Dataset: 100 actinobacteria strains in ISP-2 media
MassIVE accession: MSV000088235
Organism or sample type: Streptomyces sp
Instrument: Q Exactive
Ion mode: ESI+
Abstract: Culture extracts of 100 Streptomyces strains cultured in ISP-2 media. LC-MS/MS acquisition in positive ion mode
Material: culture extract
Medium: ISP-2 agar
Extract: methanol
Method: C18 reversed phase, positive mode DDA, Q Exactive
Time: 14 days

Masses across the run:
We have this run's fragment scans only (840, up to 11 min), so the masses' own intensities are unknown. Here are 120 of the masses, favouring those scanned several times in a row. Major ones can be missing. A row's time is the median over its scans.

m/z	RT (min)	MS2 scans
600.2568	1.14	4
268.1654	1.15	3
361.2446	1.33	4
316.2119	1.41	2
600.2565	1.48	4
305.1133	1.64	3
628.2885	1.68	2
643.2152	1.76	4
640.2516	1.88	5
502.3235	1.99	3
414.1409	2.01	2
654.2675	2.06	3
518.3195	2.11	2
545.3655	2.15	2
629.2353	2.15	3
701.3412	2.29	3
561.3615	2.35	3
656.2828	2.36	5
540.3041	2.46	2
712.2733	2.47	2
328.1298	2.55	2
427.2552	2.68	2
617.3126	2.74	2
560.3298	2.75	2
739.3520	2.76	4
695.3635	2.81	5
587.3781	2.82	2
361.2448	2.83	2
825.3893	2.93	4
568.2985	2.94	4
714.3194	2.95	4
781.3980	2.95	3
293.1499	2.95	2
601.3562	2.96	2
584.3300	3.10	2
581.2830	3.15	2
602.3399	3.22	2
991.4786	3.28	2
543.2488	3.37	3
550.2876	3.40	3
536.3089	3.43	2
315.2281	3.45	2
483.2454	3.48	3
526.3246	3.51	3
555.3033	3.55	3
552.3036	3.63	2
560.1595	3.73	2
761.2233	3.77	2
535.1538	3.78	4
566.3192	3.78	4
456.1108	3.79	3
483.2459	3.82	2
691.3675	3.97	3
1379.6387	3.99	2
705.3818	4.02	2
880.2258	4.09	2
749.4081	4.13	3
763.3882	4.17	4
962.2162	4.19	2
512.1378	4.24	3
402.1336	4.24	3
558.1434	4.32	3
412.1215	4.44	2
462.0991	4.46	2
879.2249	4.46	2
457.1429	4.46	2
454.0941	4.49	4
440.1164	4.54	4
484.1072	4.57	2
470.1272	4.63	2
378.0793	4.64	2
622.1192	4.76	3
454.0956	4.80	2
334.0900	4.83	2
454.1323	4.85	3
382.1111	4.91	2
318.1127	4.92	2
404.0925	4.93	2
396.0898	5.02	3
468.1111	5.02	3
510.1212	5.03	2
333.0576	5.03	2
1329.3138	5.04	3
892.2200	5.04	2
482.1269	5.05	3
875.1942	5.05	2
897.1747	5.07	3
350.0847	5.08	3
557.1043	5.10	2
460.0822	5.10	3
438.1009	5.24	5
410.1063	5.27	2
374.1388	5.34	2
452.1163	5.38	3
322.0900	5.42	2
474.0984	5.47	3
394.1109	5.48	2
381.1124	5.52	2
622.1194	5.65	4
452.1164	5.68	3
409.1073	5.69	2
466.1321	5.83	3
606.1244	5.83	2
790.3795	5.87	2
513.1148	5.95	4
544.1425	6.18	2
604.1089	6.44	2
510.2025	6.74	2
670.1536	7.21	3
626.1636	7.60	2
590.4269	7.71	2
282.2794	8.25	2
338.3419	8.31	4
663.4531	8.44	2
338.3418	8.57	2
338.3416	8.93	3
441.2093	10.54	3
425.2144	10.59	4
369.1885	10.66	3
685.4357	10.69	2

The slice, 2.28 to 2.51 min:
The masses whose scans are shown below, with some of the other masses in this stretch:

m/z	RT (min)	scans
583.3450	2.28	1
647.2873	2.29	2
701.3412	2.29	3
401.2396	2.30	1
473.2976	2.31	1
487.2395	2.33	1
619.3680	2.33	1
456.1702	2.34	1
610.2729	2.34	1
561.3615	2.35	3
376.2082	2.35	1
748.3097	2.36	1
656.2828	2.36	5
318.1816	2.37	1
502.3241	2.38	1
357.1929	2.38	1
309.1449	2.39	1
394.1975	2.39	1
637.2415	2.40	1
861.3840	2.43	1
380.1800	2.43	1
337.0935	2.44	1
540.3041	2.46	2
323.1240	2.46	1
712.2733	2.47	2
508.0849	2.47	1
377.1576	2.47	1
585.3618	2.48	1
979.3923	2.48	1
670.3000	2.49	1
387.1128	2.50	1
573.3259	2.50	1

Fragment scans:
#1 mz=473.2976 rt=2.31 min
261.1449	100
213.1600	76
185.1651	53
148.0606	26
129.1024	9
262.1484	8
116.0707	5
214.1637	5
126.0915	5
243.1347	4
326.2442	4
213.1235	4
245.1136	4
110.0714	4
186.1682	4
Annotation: Ion C22H41N4O7+, likely [M+H]+ of C22H40N4O7; structure open.
Annotated peaks: 110.0714 = C5H8N3+; 116.0707 = C5H10NO2+; 126.0915 = C7H12NO+; 129.1024 = C6H13N2O+; 148.0606 = C5H10NO4+; 185.1651 = C10H21N2O+; 213.1235 = C10H17N2O3+; 213.1600 = C11H21N2O2+; 243.1347 = C11H19N2O4+; 245.1136 = C10H17N2O5+; 261.1449 = C11H21N2O5+; 326.2442 = C17H32N3O3+ (loss of C5H9NO4)

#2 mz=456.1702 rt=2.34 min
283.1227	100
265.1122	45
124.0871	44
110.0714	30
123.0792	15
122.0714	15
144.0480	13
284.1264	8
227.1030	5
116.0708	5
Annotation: Formula candidates: C22H26N5O4S+ 0.70. Top candidate: [M+H]+ of C22H25N5O4S. Assuming C22H26N5O4S+: peaks explained: 265.1122 C12H17N4OS+, 227.1030 C10H15N2O4+, 144.0480 C6H10NOS+, 124.0871 C6H10N3+, 122.0714 C6H8N3+, 116.0708 C5H10NO2+, 110.0714 C5H8N3+. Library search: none.

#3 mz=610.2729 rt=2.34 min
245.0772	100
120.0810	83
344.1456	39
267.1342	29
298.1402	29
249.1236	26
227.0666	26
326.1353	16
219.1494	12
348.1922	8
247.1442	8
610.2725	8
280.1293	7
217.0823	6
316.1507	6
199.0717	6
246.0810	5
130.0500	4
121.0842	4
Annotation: Ion C27H40N5O11+, likely [M+H]+ of C27H39N5O11; structure open. Class: Polypeptides.
Annotated peaks: 120.0810 = C8H10N+; 130.0500 = C5H8NO3+; 199.0717 = C8H11N2O4+; 217.0823 = C8H13N2O5+; 219.1494 = C13H19N2O+; 227.0666 = C9H11N2O5+; 245.0772 = C9H13N2O6+; 247.1442 = C14H19N2O2+; 249.1236 = C13H17N2O3+; 267.1342 = C13H19N2O4+; 280.1293 = C13H18N3O4+; 298.1402 = C13H20N3O5+; 316.1507 = C13H22N3O6+; 326.1353 = C14H20N3O6+; 344.1456 = C14H22N3O7+; 348.1922 = C18H26N3O4+; 610.2725 = precursor

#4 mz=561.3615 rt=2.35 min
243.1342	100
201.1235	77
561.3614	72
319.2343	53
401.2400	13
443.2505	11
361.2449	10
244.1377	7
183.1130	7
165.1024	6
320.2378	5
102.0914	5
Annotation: C25H48N6O8, seen as [M+H]+. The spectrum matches deferoxamine, CC(=O)N(O)CCCCCNC(=O)CCC(=O)N(O)CCCCCNC(=O)CCC(=O)N(O)CCCCCN (MSI level 2). (Organic acids and derivatives > Carboxylic acids and derivatives).
Annotated peaks: 102.0914 = C5H12NO+; 165.1024 = C9H13N2O+; 183.1130 = C9H15N2O2+; 201.1235 = C9H17N2O3+; 243.1342 = C11H19N2O4+ (*C(=O)CCC(=O)NCCCCCN(O)C(C)=O); 319.2343 = C14H31N4O4+ (*N(O)CCCCCNC(=O)CCC(=O)N(O)CCCCCN); 361.2449 = C16H33N4O5+; 401.2400 = C18H33N4O6+ (loss of C7H16N2O2); 443.2505 = C20H35N4O7+ (loss of C5H14N2O); 561.3614 = precursor

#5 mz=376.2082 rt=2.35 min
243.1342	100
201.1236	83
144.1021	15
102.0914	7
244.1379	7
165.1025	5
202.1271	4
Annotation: Ion C16H30N3O7+, likely [M+H]+ of C16H29N3O7; structure open.
Annotated peaks: 102.0914 = C5H12NO+; 144.1021 = C7H14NO2+; 165.1025 = C9H13N2O+; 201.1236 = C9H17N2O3+ (loss of C7H13NO4); 243.1342 = C11H19N2O4+ (loss of C5H11NO3)
Chance of each structure for C16H29N3O7 [M+H]+: CC(=O)N(O)CCCCCNC(=O)CCC(=O)N(O)CCCCC(=O)O (in silico) 0.22; not listed 0.78

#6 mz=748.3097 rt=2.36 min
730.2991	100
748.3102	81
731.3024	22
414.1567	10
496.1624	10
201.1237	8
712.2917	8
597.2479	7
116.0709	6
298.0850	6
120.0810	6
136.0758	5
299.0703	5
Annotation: Losses from the precursor: H2O to 730.2991. By mass alone: 136.0758 C8H10NO+, 120.0810 C8H10N+, 116.0709 C5H10NO2+. Formula: undetermined. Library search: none.

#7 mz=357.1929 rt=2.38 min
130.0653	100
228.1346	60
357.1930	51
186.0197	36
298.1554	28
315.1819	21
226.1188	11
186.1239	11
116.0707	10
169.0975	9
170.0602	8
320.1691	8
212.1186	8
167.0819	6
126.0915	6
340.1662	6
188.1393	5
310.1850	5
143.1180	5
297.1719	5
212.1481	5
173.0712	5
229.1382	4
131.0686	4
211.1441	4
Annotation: Ion C19H25N4O3+, likely [M+H]+ of C19H24N4O3; structure open.
Annotated peaks: 116.0707 = C5H10NO2+; 126.0915 = C7H12NO+; 130.0653 = C9H8N+; 143.1180 = C7H15N2O+; 167.0819 = C8H11N2O2+ (loss of C11H14N2O); 169.0975 = C8H13N2O2+ (loss of C11H12N2O); 170.0602 = C11H8NO+ (loss of C8H17N3O2); 173.0712 = C10H9N2O+ (loss of C9H16N2O2); 186.1239 = C8H16N3O2+ (loss of C11H9NO); 188.1393 = C8H18N3O2+ (loss of C11H7NO); 211.1441 = C11H19N2O2+ (loss of C8H6N2O); 212.1186 = C13H14N3+ (loss of C6H11NO3); 226.1188 = C10H16N3O3+ (loss of C9H9N); 228.1346 = C10H18N3O3+ (loss of C9H7N); 297.1719 = C17H21N4O+ (loss of C2H4O2); 298.1554 = C17H20N3O2+ (loss of C2H5NO); 315.1819 = C17H23N4O2+ (loss of C2H2O); 340.1662 = C19H22N3O3+ (loss of NH3); 357.1930 = precursor
Chance of each structure for C19H24N4O3 [M+H]+: CC(=O)NCCCCC1NC(=O)C(Cc2c[nH]c3ccccc23)NC1=O (in silico) 0.16; not listed 0.84

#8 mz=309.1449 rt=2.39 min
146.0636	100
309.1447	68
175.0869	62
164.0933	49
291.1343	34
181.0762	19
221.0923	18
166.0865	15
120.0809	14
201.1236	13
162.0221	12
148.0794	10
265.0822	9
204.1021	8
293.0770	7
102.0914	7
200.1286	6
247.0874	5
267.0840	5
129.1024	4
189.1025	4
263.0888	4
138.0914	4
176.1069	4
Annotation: Ion C15H21N2O5+, likely [M+H]+ of C15H20N2O5; structure open. Class: Carboxylic acids and derivatives. This scan alone may not settle the call.
Annotated peaks: 102.0914 = C5H12NO+; 120.0809 = C8H10N+ (loss of C7H11NO5); 129.1024 = C6H13N2O+ (loss of C9H8O4); 138.0914 = C8H12NO+ (loss of C7H9NO4); 166.0865 = C9H12NO2+ (loss of C6H9NO3); 175.0869 = C10H11N2O+ (loss of C5H10O4); 176.1069 = C11H14NO+ (loss of C4H7NO4); 181.0762 = C12H9N2+; 189.1025 = C11H13N2O+ (loss of C4H8O4); 200.1286 = C10H18NO3+ (loss of C5H3NO2); 201.1236 = C9H17N2O3+ (loss of C6H4O2); 204.1021 = C12H14NO2+ (loss of C3H7NO3); 221.0923 = C11H13N2O3+ (loss of C4H8O2); 265.0822 = C12H13N2O5+ (loss of C3H8); 291.1343 = C15H19N2O4+ (loss of H2O); 309.1447 = precursor
Chance of each structure for C15H20N2O5 [M+H]+: COC(=O)C(N)CCC(=O)NC(Cc1ccccc1)C(=O)O (in silico) 0.13; not listed 0.87

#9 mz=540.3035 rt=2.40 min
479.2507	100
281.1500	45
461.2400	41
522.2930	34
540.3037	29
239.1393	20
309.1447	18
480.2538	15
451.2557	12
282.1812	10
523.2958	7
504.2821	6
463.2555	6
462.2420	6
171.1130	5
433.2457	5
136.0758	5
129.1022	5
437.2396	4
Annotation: Losses from the precursor: H2O to 522.2930. Formula candidates: C25H42N5O8+ 0.56. Top candidate: [M+H]+ of C25H41N5O8. Assuming C25H42N5O8+: fragments: 522.2930 C25H40N5O7+, 504.2821 C25H38N5O6+, 479.2507 C23H35N4O7+, 463.2555 C23H35N4O6+, 461.2400 C23H33N4O6+, 451.2557 C22H35N4O6+, 437.2396 C21H33N4O6+, 433.2457 C22H33N4O5+, 309.1447 C15H21N2O5+, 282.1812 C14H24N3O3+, 281.1500 C14H21N2O4+, 239.1393 C12H19N2O3+, 171.1130 C8H15N2O2+, 136.0758 C8H10NO+, 129.1022 C6H13N2O+. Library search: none.

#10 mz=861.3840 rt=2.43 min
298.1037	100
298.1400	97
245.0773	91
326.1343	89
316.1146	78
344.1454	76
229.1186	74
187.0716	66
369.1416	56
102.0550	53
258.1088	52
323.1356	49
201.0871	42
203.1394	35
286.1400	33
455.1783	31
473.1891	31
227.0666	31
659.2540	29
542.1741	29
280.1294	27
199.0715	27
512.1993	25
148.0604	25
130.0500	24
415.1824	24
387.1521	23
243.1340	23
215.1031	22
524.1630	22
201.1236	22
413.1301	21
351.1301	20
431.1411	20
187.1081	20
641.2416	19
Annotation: By mass alone: 148.0604 C5H10NO4+, 130.0500 C5H8NO3+, 102.0550 C4H8NO2+. Formula: undetermined. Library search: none.

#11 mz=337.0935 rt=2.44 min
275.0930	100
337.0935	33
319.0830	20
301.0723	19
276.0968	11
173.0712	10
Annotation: Ion C17H13N4O4+, likely [M+H]+ of C17H12N4O4; structure open.
Annotated peaks: 173.0712 = C10H9N2O+ (loss of C7H4N2O3); 275.0930 = C16H11N4O+ (loss of CH2O3); 301.0723 = C17H9N4O2+ (loss of 2 H2O); 319.0830 = C17H11N4O3+ (loss of H2O); 337.0935 = precursor

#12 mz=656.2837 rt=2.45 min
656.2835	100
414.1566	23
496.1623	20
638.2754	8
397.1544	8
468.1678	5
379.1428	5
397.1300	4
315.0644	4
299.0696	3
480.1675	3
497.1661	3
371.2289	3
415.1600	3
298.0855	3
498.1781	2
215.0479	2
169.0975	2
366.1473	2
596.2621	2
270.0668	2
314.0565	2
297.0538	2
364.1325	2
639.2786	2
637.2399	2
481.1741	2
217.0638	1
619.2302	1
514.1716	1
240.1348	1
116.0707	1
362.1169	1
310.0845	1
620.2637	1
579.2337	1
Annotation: Ion C31H39FN7O8+; neutral C31H38FN7O8, RDBE 16; structure open.
Annotated peaks: 116.0707 = C5H10NO2+; 215.0479 = C9H4FN6+; 217.0638 = C9H6FN6+; 297.0538 = C13H6FN6O2+; 315.0644 = C13H8FN6O3+; 362.1169 = C18H13FN7O+; 364.1325 = C18H15FN7O+; 371.2289 = C17H31N4O5+; 397.1544 = C25H21N2O3+; 468.1678 = C23H23FN5O5+ (loss of C8H16N2O3); 480.1675 = C24H23FN5O5+ (loss of C7H16N2O3); 481.1741 = C21H26FN4O8+ (loss of C10H13N3); 496.1623 = C24H23FN5O6+ (loss of C7H16N2O2); 498.1781 = C24H25FN5O6+ (loss of C7H14N2O2); 596.2621 = C29H35FN7O6+ (loss of C2H4O2); 620.2637 = C31H35FN7O6+ (loss of 2 H2O); 638.2754 = C31H37FN7O7+ (loss of H2O); 656.2835 = precursor

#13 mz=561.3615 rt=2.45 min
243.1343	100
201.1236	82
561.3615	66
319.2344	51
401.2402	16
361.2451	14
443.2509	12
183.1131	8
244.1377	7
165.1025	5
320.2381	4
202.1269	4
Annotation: Neutral formula C25H48N6O8 ([M+H]+); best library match deferoxamine, SMILES CC(=O)N(O)CCCCCNC(=O)CCC(=O)N(O)CCCCCNC(=O)CCC(=O)N(O)CCCCCN. (Organic acids and derivatives > Carboxylic acids and derivatives).
Annotated peaks: 165.1025 = C9H13N2O+; 183.1131 = C9H15N2O2+; 201.1236 = C9H17N2O3+; 243.1343 = C11H19N2O4+ (*C(=O)CCC(=O)NCCCCCN(O)C(C)=O); 319.2344 = C14H31N4O4+ (*N(O)CCCCCNC(=O)CCC(=O)N(O)CCCCCN); 361.2451 = C16H33N4O5+; 401.2402 = C18H33N4O6+ (loss of C7H16N2O2); 443.2509 = C20H35N4O7+ (loss of C5H14N2O); 561.3615 = precursor

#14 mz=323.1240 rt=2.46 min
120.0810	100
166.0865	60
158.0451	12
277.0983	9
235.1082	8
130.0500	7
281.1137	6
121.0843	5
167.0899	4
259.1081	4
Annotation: Ion C15H19N2O6+, likely [M+H]+ of C15H18N2O6; structure open. Class: Carboxylic acids and derivatives.
Annotated peaks: 120.0810 = C8H10N+; 130.0500 = C5H8NO3+ (loss of C10H11NO3); 158.0451 = C6H8NO4+ (loss of C9H11NO2); 166.0865 = C9H12NO2+ (loss of C6H7NO4); 235.1082 = C12H15N2O3+ (loss of C3H4O3); 259.1081 = C14H15N2O3+ (loss of CH2O2 + H2O); 281.1137 = C13H17N2O5+ (loss of C2H2O)
Chance of each structure for C15H18N2O6 [M+H]+: O=C(O)CCC(=O)NCC(=O)NC(Cc1ccccc1)C(=O)O (in silico) 0.21; not listed 0.79

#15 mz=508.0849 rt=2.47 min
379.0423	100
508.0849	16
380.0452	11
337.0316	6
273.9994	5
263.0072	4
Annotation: Losses from the precursor: C5H7NO3 to 379.0423. Formula: undetermined. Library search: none.

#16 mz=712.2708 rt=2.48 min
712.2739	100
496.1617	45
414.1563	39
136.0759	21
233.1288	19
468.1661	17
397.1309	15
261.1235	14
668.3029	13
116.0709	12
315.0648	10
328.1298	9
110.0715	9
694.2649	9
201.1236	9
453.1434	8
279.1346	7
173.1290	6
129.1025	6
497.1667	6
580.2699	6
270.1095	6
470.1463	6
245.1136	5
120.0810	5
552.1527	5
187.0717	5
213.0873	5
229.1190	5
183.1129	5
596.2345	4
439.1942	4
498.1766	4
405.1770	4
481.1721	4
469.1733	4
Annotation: By mass alone: 173.1290 C8H17N2O2+, 136.0759 C8H10NO+, 129.1025 C6H13N2O+, 120.0810 C8H10N+, 116.0709 C5H10NO2+, 110.0715 C5H8N3+. Formula: undetermined. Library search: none.

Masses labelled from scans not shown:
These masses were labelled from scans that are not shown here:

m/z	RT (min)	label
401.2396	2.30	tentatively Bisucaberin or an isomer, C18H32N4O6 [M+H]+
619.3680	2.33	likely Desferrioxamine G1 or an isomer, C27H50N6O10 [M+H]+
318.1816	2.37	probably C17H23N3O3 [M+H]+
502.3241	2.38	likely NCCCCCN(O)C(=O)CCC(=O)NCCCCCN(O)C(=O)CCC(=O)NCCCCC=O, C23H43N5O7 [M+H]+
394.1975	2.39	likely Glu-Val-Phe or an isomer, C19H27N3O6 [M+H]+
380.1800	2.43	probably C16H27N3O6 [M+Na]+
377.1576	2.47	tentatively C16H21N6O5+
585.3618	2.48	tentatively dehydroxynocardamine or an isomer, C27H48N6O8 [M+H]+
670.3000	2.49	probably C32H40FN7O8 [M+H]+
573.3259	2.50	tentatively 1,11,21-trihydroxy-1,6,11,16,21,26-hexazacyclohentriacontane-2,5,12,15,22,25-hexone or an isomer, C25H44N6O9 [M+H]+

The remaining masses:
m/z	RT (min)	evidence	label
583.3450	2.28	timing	probably [M+Na]+ of the molecule that gives 561.3615 (putatively deferoxamine)
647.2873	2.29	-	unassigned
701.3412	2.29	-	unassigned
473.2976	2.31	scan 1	probably C22H40N4O7 [M+H]+
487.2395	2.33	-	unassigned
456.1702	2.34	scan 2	unassigned
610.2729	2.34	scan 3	probably C27H39N5O11 [M+H]+
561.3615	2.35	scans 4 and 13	putatively deferoxamine, C25H48N6O8 [M+H]+
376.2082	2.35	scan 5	probably C16H29N3O7 [M+H]+
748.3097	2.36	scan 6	unassigned
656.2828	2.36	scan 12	C31H39FN7O8+
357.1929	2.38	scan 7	probably C19H24N4O3 [M+H]+
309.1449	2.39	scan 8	probably C15H20N2O5 [M+H]+
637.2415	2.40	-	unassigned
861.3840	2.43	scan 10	unassigned
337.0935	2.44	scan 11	probably C17H12N4O4 [M+H]+
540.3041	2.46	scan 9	unassigned
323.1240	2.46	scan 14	probably C15H18N2O6 [M+H]+
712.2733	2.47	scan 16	unassigned
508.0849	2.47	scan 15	unassigned
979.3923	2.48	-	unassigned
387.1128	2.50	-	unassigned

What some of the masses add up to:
- At 2.35 min, 2 masses probably come from one molecule, putatively deferoxamine (C25H48N6O8): 561.3615 [M+H]+ and 583.3450 [M+Na]+.